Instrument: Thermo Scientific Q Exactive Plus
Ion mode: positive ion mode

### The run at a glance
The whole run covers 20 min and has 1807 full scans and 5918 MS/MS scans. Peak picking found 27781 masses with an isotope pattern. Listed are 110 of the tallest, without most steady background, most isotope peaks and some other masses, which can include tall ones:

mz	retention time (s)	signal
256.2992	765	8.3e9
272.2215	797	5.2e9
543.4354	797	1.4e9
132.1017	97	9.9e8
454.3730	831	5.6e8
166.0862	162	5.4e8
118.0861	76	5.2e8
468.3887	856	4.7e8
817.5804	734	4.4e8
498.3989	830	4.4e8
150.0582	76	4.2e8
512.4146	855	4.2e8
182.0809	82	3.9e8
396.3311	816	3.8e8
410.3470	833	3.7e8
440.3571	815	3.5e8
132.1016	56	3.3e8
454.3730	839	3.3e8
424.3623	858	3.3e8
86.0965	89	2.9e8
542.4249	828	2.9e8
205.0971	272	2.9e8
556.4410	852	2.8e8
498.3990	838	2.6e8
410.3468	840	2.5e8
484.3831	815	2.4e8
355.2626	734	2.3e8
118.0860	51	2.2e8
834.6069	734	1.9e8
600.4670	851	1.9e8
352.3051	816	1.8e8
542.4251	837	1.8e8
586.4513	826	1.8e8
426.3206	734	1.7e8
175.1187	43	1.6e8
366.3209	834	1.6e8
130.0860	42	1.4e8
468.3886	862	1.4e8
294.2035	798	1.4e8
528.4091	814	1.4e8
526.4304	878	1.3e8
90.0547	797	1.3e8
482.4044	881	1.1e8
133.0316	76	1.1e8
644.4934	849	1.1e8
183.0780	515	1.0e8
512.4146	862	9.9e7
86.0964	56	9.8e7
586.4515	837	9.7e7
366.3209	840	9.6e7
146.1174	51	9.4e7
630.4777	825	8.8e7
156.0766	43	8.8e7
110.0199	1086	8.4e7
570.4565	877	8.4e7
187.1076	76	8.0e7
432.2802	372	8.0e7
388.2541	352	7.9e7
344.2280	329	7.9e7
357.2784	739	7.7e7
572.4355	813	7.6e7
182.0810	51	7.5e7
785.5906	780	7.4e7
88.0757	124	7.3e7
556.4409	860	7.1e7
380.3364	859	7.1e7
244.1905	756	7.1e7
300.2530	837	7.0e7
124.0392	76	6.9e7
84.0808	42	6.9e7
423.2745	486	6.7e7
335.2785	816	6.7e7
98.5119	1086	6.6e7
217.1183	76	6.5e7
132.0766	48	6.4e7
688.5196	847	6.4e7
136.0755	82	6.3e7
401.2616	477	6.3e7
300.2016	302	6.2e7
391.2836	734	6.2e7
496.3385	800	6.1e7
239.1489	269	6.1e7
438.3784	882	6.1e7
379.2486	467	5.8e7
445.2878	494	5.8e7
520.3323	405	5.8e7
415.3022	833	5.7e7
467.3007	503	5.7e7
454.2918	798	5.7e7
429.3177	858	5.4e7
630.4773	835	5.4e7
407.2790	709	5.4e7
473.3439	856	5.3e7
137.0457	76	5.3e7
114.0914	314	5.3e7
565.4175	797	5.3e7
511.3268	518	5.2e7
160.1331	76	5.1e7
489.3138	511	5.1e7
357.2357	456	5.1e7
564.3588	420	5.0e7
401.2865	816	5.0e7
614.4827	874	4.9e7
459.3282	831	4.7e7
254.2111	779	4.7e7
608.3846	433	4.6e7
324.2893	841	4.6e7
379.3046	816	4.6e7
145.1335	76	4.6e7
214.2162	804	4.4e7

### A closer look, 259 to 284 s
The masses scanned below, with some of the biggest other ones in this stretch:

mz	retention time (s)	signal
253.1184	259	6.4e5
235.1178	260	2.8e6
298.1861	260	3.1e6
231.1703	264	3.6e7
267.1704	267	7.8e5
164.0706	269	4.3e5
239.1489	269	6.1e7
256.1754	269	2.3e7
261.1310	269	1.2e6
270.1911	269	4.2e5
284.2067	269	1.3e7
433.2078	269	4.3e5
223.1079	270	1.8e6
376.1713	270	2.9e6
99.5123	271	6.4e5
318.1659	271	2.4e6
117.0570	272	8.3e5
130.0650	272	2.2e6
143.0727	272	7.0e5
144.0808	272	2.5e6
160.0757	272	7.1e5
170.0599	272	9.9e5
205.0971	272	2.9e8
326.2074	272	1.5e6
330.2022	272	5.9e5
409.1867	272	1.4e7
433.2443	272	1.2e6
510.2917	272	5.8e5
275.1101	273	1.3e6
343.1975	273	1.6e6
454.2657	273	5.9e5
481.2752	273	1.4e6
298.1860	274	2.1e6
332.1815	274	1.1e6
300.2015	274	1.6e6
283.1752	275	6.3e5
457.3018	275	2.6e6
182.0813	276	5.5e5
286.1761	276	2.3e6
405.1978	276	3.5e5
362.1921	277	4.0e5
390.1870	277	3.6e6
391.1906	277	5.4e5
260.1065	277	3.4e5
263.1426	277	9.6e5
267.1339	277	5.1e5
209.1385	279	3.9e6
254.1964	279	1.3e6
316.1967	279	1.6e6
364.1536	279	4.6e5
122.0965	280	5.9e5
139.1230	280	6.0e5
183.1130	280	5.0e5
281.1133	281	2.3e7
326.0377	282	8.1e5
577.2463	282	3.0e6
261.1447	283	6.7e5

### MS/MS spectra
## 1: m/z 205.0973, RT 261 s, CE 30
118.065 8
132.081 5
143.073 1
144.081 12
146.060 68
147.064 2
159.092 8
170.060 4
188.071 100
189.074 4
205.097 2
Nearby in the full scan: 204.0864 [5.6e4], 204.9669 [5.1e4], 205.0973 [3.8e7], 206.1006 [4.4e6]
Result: [M+H]+ of Tryptophan (C11H12N2O2); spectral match. NC(Cc1c[nH]c2ccccc12)C(=O)O Ambiguous: O=C(O)CNCc1c[nH]c2ccccc12 fits too.
Assigned peaks:
118.065 = C8H8N+ (loss of C3H5NO2)
132.081 = C9H10N+ (loss of C2H3NO2)
144.081 = C10H10N+ (loss of CH3NO2)
146.060 = C9H8NO+ (loss of C2H5NO)
159.092 = C10H11N2+ (loss of CH2O2)
170.060 = C11H8NO+ (loss of H2O + NH3)
188.071 = C11H10NO2+ (loss of NH3)
205.097 = C11H13N2O2+ precursor

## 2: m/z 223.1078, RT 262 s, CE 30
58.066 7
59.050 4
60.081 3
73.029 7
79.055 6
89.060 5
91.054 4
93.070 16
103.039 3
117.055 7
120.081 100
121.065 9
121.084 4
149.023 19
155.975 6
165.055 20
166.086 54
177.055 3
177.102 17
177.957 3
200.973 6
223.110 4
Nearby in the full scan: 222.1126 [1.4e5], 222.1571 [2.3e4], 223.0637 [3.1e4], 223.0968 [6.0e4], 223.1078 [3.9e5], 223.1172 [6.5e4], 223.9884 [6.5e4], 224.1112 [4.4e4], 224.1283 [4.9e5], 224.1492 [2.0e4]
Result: Formula C11H14N2O3, ion [M+H]+. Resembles Glycyl-L-phenylalanine (NCC(=O)NC(Cc1ccccc1)C(=O)O) but not peak for peak; possibly an isomer.
Assigned peaks:
58.066 = C3H8N+
60.081 = C3H10N+
79.055 = C6H7+
91.054 = C7H7+
93.070 = C7H9+
120.081 = C8H10N+
121.065 = C8H9O+
165.055 = C9H9O3+ (loss of C2H6N2)
166.086 = C9H12NO2+ (loss of C2H3NO)
177.102 = C10H13N2O+ (loss of CH2O2)
223.110 = C11H15N2O3+ precursor

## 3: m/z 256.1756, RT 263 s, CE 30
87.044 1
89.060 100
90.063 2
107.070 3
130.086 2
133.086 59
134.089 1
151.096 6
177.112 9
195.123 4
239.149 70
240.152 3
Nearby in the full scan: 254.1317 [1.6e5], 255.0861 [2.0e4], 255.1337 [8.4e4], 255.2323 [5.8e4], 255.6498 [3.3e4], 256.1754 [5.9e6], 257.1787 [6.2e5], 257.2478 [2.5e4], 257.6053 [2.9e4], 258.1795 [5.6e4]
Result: Best structure, with high confidence: pentaethylene glycol, OCCOCCOCCOCCOCCO (C10H22O6, [M+NH4]+). Estimated probability 0.91.
Chance of each structure for C10H22O6 [M+NH4]+:
pentaethylene glycol, OCCOCCOCCOCCOCCO, p=91%
none of these, p=9%
Assigned peaks:
89.060 = C4H9O2+
133.086 = C6H13O3+
151.096 = C6H15O4+
177.112 = C8H17O4+
239.149 = C10H23O6+ (loss of NH3)

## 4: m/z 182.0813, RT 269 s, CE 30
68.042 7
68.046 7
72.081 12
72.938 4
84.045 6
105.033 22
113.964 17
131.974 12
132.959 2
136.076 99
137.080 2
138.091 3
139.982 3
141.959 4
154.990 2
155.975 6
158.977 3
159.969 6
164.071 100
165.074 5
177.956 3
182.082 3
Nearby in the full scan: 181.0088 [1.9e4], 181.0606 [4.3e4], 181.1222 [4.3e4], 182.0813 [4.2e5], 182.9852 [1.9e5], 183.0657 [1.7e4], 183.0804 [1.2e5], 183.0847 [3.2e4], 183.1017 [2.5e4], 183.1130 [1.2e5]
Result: Likely formula C9H11NO3 ([M+H]+, ion C9H12NO3+). Estimated probability 0.87.
Assigned peaks:
84.045 = C4H6NO+ (loss of C5H6O2)
105.033 = C7H5O+ (loss of C2H7NO2)
136.076 = C8H10NO+ (loss of CH2O2)
164.071 = C9H10NO2+ (loss of H2O)
182.082 = C9H12NO3+ precursor

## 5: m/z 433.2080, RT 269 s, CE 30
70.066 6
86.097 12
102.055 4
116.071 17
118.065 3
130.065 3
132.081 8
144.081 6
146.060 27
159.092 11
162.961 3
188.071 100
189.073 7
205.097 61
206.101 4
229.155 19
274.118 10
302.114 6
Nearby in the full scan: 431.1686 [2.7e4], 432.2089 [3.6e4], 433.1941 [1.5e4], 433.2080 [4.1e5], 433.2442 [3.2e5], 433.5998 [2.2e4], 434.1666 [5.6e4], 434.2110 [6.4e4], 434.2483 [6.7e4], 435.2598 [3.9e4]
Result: [M+H]+ of C21H28N4O6; a weak lead is CCC(C)C(N)C(=O)NC(CC(=O)O)C(=O)NC(Cc1c[nH]c2ccccc12)C(=O)O or something close to it. Estimated probability 0.52.
Assigned peaks:
70.066 = C4H8N+
86.097 = C5H12N+
116.071 = C5H10NO2+
132.081 = C9H10N+
144.081 = C10H10N+
146.060 = C9H8NO+
159.092 = C10H11N2+
188.071 = C11H10NO2+
205.097 = C11H13N2O2+
229.155 = C11H21N2O3+
274.118 = C14H16N3O3+
302.114 = C15H16N3O4+

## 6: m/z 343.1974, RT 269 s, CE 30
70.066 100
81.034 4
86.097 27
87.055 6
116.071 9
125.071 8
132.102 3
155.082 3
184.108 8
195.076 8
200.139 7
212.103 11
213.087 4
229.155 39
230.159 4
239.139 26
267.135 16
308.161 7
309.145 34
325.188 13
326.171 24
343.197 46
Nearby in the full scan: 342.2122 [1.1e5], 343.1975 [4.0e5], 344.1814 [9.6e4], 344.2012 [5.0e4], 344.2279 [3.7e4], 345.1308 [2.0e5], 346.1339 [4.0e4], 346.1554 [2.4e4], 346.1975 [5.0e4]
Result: [M+H]+ of C15H26N4O5; a weak lead is Asn-Pro-Ile, CCC(C)C(NC(=O)C1CCCN1C(=O)C(N)CC(N)=O)C(=O)O or something close to it. Estimated probability 0.52.
Chance of each structure for C15H26N4O5 [M+H]+:
Asn-Pro-Ile, CCC(C)C(NC(=O)C1CCCN1C(=O)C(N)CC(N)=O)C(=O)O, p=14%
Asn-Pro-Leu, CC(C)CC(NC(=O)C1CCCN1C(=O)C(N)CC(N)=O)C(=O)O, p=8%
none of these, p=78%
Assigned peaks:
70.066 = C4H8N+
81.034 = C5H5O+
86.097 = C5H12N+
87.055 = C3H7N2O+
116.071 = C5H10NO2+
125.071 = C6H9N2O+
184.108 = C8H14N3O2+
195.076 = C9H11N2O3+
200.139 = C9H18N3O2+
212.103 = C9H14N3O3+
213.087 = C9H13N2O4+
229.155 = C11H21N2O3+
239.139 = C12H19N2O3+
267.135 = C13H19N2O4+ (loss of C2H8N2O)
308.161 = C15H22N3O4+ (loss of H2O + NH3)
325.188 = C15H25N4O4+ (loss of H2O)
326.171 = C15H24N3O5+ (loss of NH3)
343.197 = C15H27N4O5+ precursor

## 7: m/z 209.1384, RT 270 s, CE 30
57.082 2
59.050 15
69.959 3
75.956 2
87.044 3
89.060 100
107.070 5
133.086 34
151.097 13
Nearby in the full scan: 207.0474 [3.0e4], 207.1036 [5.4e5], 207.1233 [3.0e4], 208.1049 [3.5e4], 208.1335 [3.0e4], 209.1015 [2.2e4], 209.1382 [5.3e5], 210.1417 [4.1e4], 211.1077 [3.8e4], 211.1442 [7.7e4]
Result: Likely formula C9H20O5 ([M+H]+, ion C9H21O5+). Estimated probability 0.99. Class: Organooxygen compounds.
Chance of each structure for C9H20O5 [M+H]+:
2-[2-[2-(2-hydroxyethoxy)ethoxy]ethoxy]propan-1-ol, CC(CO)OCCOCCOCCO (in silico), p=16%
COCCOCCOCCOCCO, p=6%
none of these, p=78%
Assigned peaks:
59.050 = C3H7O+
89.060 = C4H9O2+
107.070 = C4H11O3+
133.086 = C6H13O3+ (loss of C3H8O2)
151.097 = C6H15O4+ (loss of C3H6O)

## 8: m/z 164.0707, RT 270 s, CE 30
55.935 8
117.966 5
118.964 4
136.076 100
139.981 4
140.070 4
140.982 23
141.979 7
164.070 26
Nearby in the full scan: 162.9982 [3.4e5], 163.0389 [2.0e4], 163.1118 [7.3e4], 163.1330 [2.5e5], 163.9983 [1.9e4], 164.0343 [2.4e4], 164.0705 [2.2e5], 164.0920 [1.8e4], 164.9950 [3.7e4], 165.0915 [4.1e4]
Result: Composition C9H10NO2+; not identified further. Another ion of the same compound would help confirm this. Estimated probability 0.98.
Assigned peaks:
136.076 = C8H10NO+ (loss of CO)
164.070 = C9H10NO2+ precursor

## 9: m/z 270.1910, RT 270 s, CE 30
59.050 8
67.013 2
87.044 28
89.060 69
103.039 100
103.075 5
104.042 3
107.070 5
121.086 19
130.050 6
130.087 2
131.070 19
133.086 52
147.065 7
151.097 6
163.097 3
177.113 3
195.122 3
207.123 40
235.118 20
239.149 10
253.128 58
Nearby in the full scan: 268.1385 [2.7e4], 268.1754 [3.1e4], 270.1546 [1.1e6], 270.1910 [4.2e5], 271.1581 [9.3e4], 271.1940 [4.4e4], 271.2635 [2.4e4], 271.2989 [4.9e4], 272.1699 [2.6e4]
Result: Ion formula probably C12H24N5O2+. This scan alone may not settle the call. The spectrum may be mixed.

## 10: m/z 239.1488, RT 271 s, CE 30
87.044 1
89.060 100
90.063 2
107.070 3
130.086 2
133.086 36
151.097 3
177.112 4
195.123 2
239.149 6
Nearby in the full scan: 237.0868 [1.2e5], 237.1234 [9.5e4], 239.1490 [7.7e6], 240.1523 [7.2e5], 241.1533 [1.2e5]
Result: Appears at about the same time as scan 3, and the two masses fit one molecule, C10H22O6, as [M+NH4]+ there and [M+H]+ here. The ion is then C10H23O6+.
Assigned peaks:
89.060 = C4H9O2+
133.086 = C6H13O3+
177.112 = C8H17O4+ (loss of C2H6O2)
239.149 = C10H23O6+ precursor

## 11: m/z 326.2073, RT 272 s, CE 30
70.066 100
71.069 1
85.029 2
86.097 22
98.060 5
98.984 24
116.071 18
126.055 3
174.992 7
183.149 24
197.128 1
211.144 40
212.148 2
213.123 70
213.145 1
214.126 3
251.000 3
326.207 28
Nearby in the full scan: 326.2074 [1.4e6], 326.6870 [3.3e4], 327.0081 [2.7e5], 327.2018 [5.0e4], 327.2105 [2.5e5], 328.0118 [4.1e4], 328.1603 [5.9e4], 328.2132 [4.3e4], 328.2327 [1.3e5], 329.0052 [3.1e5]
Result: [M+H]+ of C16H27N3O4; a weak lead is Ile-Pro-Pro, CCC(C)C(N)C(=O)N1CCCC1C(=O)N1CCCC1C(=O)O or something close to it. Estimated probability 0.56. Class: Polypeptides.
Assigned peaks:
70.066 = C4H8N+
86.097 = C5H12N+
98.060 = C5H8NO+
116.071 = C5H10NO2+
183.149 = C10H19N2O+
211.144 = C11H19N2O2+
213.123 = C10H17N2O3+
326.207 = C16H28N3O4+ precursor

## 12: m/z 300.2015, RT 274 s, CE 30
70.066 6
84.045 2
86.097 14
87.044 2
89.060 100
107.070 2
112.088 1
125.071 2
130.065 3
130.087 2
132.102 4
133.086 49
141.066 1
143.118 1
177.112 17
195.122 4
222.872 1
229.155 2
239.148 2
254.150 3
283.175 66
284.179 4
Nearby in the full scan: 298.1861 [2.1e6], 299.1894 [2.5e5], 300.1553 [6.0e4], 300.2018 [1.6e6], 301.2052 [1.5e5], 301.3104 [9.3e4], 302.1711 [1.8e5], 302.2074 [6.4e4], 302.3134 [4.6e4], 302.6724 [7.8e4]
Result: Best structure, with high confidence: Hexaethylene glycol, OCCOCCOCCOCCOCCOCCO (C12H26O7, [M+NH4]+). Estimated probability 0.93. Class: Organooxygen compounds.
Chance of each structure for C12H26O7 [M+NH4]+:
Hexaethylene glycol, OCCOCCOCCOCCOCCOCCO, p=93%
none of these, p=7%
Assigned peaks:
89.060 = C4H9O2+
133.086 = C6H13O3+
195.122 = C8H19O5+
283.175 = C12H27O7+ (loss of NH3)

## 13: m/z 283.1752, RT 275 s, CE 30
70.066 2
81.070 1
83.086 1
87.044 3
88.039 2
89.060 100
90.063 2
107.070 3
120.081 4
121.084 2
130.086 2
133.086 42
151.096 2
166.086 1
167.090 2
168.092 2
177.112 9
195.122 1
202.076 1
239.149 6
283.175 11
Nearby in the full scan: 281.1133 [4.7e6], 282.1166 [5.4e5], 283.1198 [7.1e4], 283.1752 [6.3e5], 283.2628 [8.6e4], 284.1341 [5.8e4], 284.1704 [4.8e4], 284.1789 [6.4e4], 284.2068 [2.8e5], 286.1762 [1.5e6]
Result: [M+H]+ of Hexaethylene glycol (C12H26O7); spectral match. OCCOCCOCCOCCOCCOCCO No standard was run, so an isomer is possible.
Assigned peaks:
87.044 = C4H7O2+
89.060 = C4H9O2+
133.086 = C6H13O3+
151.096 = C6H15O4+
177.112 = C8H17O4+
195.122 = C8H19O5+ (loss of C4H8O2)
239.149 = C10H23O6+ (loss of C2H4O)
283.175 = C12H27O7+ precursor

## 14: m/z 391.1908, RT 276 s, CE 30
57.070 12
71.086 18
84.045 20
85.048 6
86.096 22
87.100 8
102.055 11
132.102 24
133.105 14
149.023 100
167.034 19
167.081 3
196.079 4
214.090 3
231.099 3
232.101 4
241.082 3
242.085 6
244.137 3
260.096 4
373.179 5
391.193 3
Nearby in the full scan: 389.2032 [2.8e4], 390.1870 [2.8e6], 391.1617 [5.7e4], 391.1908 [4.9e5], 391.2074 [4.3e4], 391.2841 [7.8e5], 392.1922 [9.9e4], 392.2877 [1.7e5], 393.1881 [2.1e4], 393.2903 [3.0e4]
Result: Small ions: 132.102 C6H14NO2+, 102.055 C4H8NO2+, 86.096 C5H12N+, 84.045 C4H6NO+, 71.086 C5H11+, 57.070 C4H9+. Commonly read as 86.096 (leucine or isoleucine immonium), 84.045 (glutamate or glutamine fragment), though other structures fit. Formula candidates: C17H31N2O6S+, score 0.23. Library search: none. The spectrum may be mixed.

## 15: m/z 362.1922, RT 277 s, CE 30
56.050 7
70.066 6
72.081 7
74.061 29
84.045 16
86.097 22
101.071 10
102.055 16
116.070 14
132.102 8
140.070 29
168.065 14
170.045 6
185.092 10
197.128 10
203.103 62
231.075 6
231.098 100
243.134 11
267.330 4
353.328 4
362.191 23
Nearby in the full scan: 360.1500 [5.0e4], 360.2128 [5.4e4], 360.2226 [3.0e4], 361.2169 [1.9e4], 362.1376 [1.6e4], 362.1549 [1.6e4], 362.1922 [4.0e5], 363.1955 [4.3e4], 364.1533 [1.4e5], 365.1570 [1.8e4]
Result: Likely formula C15H27N3O7 ([M+H]+, ion C15H28N3O7+). Estimated probability 0.98. Class: Polypeptides.
Chance of each structure for C15H27N3O7 [M+H]+:
Thr-Glu-Leu, CC(C)CC(NC(=O)C(CCC(=O)O)NC(=O)C(N)C(C)O)C(=O)O, p=25%
Thr-Glu-Ile, CCC(C)C(NC(=O)C(CCC(=O)O)NC(=O)C(N)C(C)O)C(=O)O, p=9%
none of these, p=66%
Assigned peaks:
56.050 = C3H6N+
70.066 = C4H8N+
72.081 = C4H10N+
74.061 = C3H8NO+
84.045 = C4H6NO+
86.097 = C5H12N+
101.071 = C4H9N2O+
102.055 = C4H8NO2+
116.070 = C5H10NO2+
132.102 = C6H14NO2+
140.070 = C7H10NO2+
168.065 = C8H10NO3+
170.045 = C7H8NO4+
185.092 = C8H13N2O3+
197.128 = C10H17N2O2+
203.103 = C8H15N2O4+
231.098 = C9H15N2O5+
243.134 = C11H19N2O4+
362.191 = C15H28N3O7+ precursor

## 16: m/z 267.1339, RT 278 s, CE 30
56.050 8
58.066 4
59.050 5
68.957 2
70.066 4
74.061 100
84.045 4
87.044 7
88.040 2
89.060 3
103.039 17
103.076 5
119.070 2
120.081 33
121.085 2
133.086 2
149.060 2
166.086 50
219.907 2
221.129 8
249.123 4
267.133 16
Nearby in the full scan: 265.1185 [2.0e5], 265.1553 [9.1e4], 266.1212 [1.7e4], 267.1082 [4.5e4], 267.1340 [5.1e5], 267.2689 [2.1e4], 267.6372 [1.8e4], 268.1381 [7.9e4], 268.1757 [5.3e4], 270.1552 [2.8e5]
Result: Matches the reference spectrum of H-Thr-Phe-OH. Formula C13H18N2O4, ion [M+H]+, structure CC(O)C(N)C(=O)NC(Cc1ccccc1)C(=O)O. Isomers are not excluded.
Assigned peaks:
56.050 = C3H6N+
58.066 = C3H8N+
70.066 = C4H8N+
74.061 = C3H8NO+
84.045 = C4H6NO+
120.081 = C8H10N+ phenylalanine immonium
149.060 = C9H9O2+
166.086 = C9H12NO2+
221.129 = C12H17N2O2+ (loss of CH2O2)
249.123 = C13H17N2O3+ (loss of H2O)
267.133 = C13H19N2O4+ precursor

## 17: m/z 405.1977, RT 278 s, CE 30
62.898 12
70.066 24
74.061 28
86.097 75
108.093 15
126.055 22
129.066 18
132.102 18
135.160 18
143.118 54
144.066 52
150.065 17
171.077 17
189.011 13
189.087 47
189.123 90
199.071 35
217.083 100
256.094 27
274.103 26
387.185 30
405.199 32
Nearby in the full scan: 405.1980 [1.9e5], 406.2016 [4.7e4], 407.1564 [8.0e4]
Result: Likely formula C16H28N4O8 ([M+H]+, ion C16H29N4O8+). Estimated probability 0.97. Class: Polypeptides.
Assigned peaks:
70.066 = C4H8N+
74.061 = C3H8NO+
86.097 = C5H12N+
126.055 = C6H8NO2+
129.066 = C5H9N2O2+
132.102 = C6H14NO2+
143.118 = C7H15N2O+
144.066 = C6H10NO3+
171.077 = C7H11N2O3+
189.087 = C7H13N2O4+
189.123 = C8H17N2O3+
199.071 = C8H11N2O4+
217.083 = C8H13N2O5+
274.103 = C10H16N3O6+
405.199 = C16H29N4O8+ precursor

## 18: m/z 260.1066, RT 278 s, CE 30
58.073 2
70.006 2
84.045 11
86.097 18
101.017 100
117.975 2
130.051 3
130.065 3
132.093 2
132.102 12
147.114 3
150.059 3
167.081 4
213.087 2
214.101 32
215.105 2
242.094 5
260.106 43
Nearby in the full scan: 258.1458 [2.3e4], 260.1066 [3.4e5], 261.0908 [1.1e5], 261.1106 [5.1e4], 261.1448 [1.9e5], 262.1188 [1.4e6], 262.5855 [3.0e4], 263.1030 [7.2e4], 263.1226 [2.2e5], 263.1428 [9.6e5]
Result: Precursor loses CH2O2 to 214.101. Formula candidates: C10H18N3O3S+, score 0.89. The first would be C10H17N3O3S as [M+H]+. Assuming C10H18N3O3S+: fragments: 214.101 C9H16N3OS+, 132.102 C6H14NO2+, 101.017 C3H5N2S+, 86.097 C5H12N+, 84.045 C4H6NO+. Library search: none.

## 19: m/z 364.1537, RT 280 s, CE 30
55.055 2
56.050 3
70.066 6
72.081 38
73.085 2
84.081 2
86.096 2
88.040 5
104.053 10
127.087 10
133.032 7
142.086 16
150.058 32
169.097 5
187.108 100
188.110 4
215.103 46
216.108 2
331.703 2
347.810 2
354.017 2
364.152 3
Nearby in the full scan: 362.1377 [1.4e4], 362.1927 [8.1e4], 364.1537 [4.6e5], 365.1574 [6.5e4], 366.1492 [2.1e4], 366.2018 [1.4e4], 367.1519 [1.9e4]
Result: [M+H]+ of C14H25N3O6S; a weak lead is Asp-Val-Met, CSCCC(NC(=O)C(NC(=O)C(N)CC(=O)O)C(C)C)C(=O)O or something close to it. Estimated probability 0.65. Class: Polypeptides.
Assigned peaks:
70.066 = C4H8N+
72.081 = C4H10N+
88.040 = C3H6NO2+
104.053 = C4H10NS+
127.087 = C6H11N2O+
133.032 = C5H9O2S+
142.086 = C7H12NO2+
150.058 = C5H12NO2S+
169.097 = C8H13N2O2+
187.108 = C8H15N2O3+
215.103 = C9H15N2O4+
364.152 = C14H26N3O6S+ precursor

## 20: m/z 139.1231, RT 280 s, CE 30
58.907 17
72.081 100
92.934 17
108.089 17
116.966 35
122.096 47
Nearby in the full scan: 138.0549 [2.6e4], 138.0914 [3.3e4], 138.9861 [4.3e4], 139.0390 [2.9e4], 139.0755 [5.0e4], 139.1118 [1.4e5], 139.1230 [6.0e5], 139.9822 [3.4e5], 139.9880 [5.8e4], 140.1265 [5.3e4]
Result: Composition C8H15N2+; not identified further. Estimated probability 1.00.
Chance of each structure for C8H14N2 [M+H]+:
4-pyrrol-1-ylbutan-1-amine, NCCCCn1cccc1, p=17%
none of these, p=83%
Assigned peaks:
72.081 = C4H10N+ (loss of C4H5N)
122.096 = C8H12N+ (loss of NH3)

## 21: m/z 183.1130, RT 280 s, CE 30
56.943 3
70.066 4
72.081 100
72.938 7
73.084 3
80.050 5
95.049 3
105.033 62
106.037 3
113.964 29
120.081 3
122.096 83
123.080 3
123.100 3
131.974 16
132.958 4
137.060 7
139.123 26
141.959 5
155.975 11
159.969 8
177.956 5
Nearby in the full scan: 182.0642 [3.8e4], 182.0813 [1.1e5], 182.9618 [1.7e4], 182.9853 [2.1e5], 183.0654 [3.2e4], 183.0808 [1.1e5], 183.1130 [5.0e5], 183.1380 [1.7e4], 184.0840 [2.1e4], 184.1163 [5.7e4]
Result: Composition C9H15N2O2+; not identified further. Another ion of the same compound would help confirm this. Estimated probability 0.97.
Assigned peaks:
70.066 = C4H8N+
72.081 = C4H10N+
80.050 = C5H6N+
105.033 = C7H5O+
122.096 = C8H12N+ (loss of CH3NO2)
137.060 = C8H9O2+ (loss of CH6N2)
139.123 = C8H15N2+ (loss of CO2)

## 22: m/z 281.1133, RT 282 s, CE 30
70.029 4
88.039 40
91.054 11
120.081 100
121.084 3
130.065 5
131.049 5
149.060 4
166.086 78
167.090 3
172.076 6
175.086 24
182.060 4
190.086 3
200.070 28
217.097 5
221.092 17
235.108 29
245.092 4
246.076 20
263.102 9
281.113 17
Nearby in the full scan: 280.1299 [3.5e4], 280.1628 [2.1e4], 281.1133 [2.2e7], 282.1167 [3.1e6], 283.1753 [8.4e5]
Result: C13H16N2O5, seen as [M+H]+. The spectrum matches Asp-Phe, NC(CC(=O)O)C(=O)NC(Cc1ccccc1)C(=O)O (MSI level 2).
Assigned peaks:
70.029 = C3H4NO+
88.039 = C3H6NO2+
91.054 = C7H7+ benzyl/tropylium
120.081 = C8H10N+ phenylalanine immonium
130.065 = C9H8N+
131.049 = C9H7O+
149.060 = C9H9O2+
166.086 = C9H12NO2+
172.076 = C11H10NO+
175.086 = C10H11N2O+
182.060 = C12H8NO+
190.086 = C11H12NO2+ (loss of C2H5NO3)
200.070 = C12H10NO2+
217.097 = C12H13N2O2+ (loss of CH2O2 + H2O)
221.092 = C11H13N2O3+ (loss of C2H4O2)
235.108 = C12H15N2O3+ (loss of CH2O2)
245.092 = C13H13N2O3+ (loss of 2 H2O)
246.076 = C13H12NO4+ (loss of H2O + NH3)
263.102 = C13H15N2O4+ (loss of H2O)
281.113 = C13H17N2O5+ precursor

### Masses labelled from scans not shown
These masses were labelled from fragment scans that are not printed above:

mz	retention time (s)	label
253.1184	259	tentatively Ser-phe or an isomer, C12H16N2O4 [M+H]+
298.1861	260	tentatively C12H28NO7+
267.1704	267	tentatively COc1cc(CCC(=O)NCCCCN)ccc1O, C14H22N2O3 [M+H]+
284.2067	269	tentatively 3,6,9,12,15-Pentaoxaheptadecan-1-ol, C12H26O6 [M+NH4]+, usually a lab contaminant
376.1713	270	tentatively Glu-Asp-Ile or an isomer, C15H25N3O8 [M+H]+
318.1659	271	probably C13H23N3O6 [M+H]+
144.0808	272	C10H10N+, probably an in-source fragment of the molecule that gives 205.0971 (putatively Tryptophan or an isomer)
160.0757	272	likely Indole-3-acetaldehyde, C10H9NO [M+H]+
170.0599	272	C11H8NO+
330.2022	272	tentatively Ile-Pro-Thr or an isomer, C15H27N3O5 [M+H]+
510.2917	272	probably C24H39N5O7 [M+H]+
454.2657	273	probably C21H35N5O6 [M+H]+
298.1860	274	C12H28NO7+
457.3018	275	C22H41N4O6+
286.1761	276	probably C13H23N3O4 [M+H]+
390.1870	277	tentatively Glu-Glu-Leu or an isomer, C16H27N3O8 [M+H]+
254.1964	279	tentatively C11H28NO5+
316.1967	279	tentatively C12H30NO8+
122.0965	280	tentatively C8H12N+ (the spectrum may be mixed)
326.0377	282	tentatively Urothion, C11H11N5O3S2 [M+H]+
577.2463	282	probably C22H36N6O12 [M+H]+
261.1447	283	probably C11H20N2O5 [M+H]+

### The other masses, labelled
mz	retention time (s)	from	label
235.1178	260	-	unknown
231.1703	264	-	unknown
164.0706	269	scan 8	probably C9H10NO2+
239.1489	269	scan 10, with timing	probably [M+H]+ of the molecule that gives 256.1754 (pentaethylene glycol), usually a lab contaminant
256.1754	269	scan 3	pentaethylene glycol, C10H22O6 [M+NH4]+, usually a lab contaminant
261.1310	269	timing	probably [M+Na]+ of the molecule that gives 256.1754 (pentaethylene glycol), usually a lab contaminant
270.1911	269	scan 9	tentatively C12H24N5O2+ (the spectrum may be mixed)
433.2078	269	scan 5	tentatively CCC(C)C(N)C(=O)NC(CC(=O)O)C(=O)NC(Cc1c[nH]c2ccccc12)C(=O)O or an isomer, C21H28N4O6 [M+H]+
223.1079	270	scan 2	tentatively Glycyl-L-phenylalanine or an isomer, C11H14N2O3 [M+H]+
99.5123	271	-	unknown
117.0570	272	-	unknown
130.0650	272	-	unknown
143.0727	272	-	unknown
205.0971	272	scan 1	putatively Tryptophan or an isomer, C11H12N2O2 [M+H]+
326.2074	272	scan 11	tentatively Ile-Pro-Pro or an isomer, C16H27N3O4 [M+H]+
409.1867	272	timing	probably [2M+H]+ of the molecule that gives 205.0971 (putatively Tryptophan or an isomer)
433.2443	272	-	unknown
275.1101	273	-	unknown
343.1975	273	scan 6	tentatively Asn-Pro-Ile or an isomer, C15H26N4O5 [M+H]+
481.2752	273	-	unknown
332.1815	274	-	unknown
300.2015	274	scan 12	Hexaethylene glycol, C12H26O7 [M+NH4]+, usually a lab contaminant
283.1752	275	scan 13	putatively Hexaethylene glycol, C12H26O7 [M+H]+, usually a lab contaminant
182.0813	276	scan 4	probably C9H11NO3 [M+H]+
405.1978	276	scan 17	probably C16H28N4O8 [M+H]+
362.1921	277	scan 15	probably C15H27N3O7 [M+H]+
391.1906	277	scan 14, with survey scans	probably an isotope peak of 390.1870
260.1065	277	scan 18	unknown
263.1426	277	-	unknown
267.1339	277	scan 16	putatively H-Thr-Phe-OH, C13H18N2O4 [M+H]+
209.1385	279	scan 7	probably C9H20O5 [M+H]+
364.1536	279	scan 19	tentatively Asp-Val-Met or an isomer, C14H25N3O6S [M+H]+
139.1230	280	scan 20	C8H15N2+
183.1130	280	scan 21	probably C9H15N2O2+
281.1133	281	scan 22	putatively Asp-Phe, C13H16N2O5 [M+H]+

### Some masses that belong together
- At 269 s, 3 masses probably come from one molecule, pentaethylene glycol (C10H22O6), usually a lab contaminant: 256.1754 [M+NH4]+, 239.1489 [M+H]+ and 261.1310 [M+Na]+.
- At 272 s, 3 masses probably come from one molecule, putatively Tryptophan or an isomer (C11H12N2O2): 205.0971 [M+H]+, 409.1867 [2M+H]+ and 144.0808 fragment.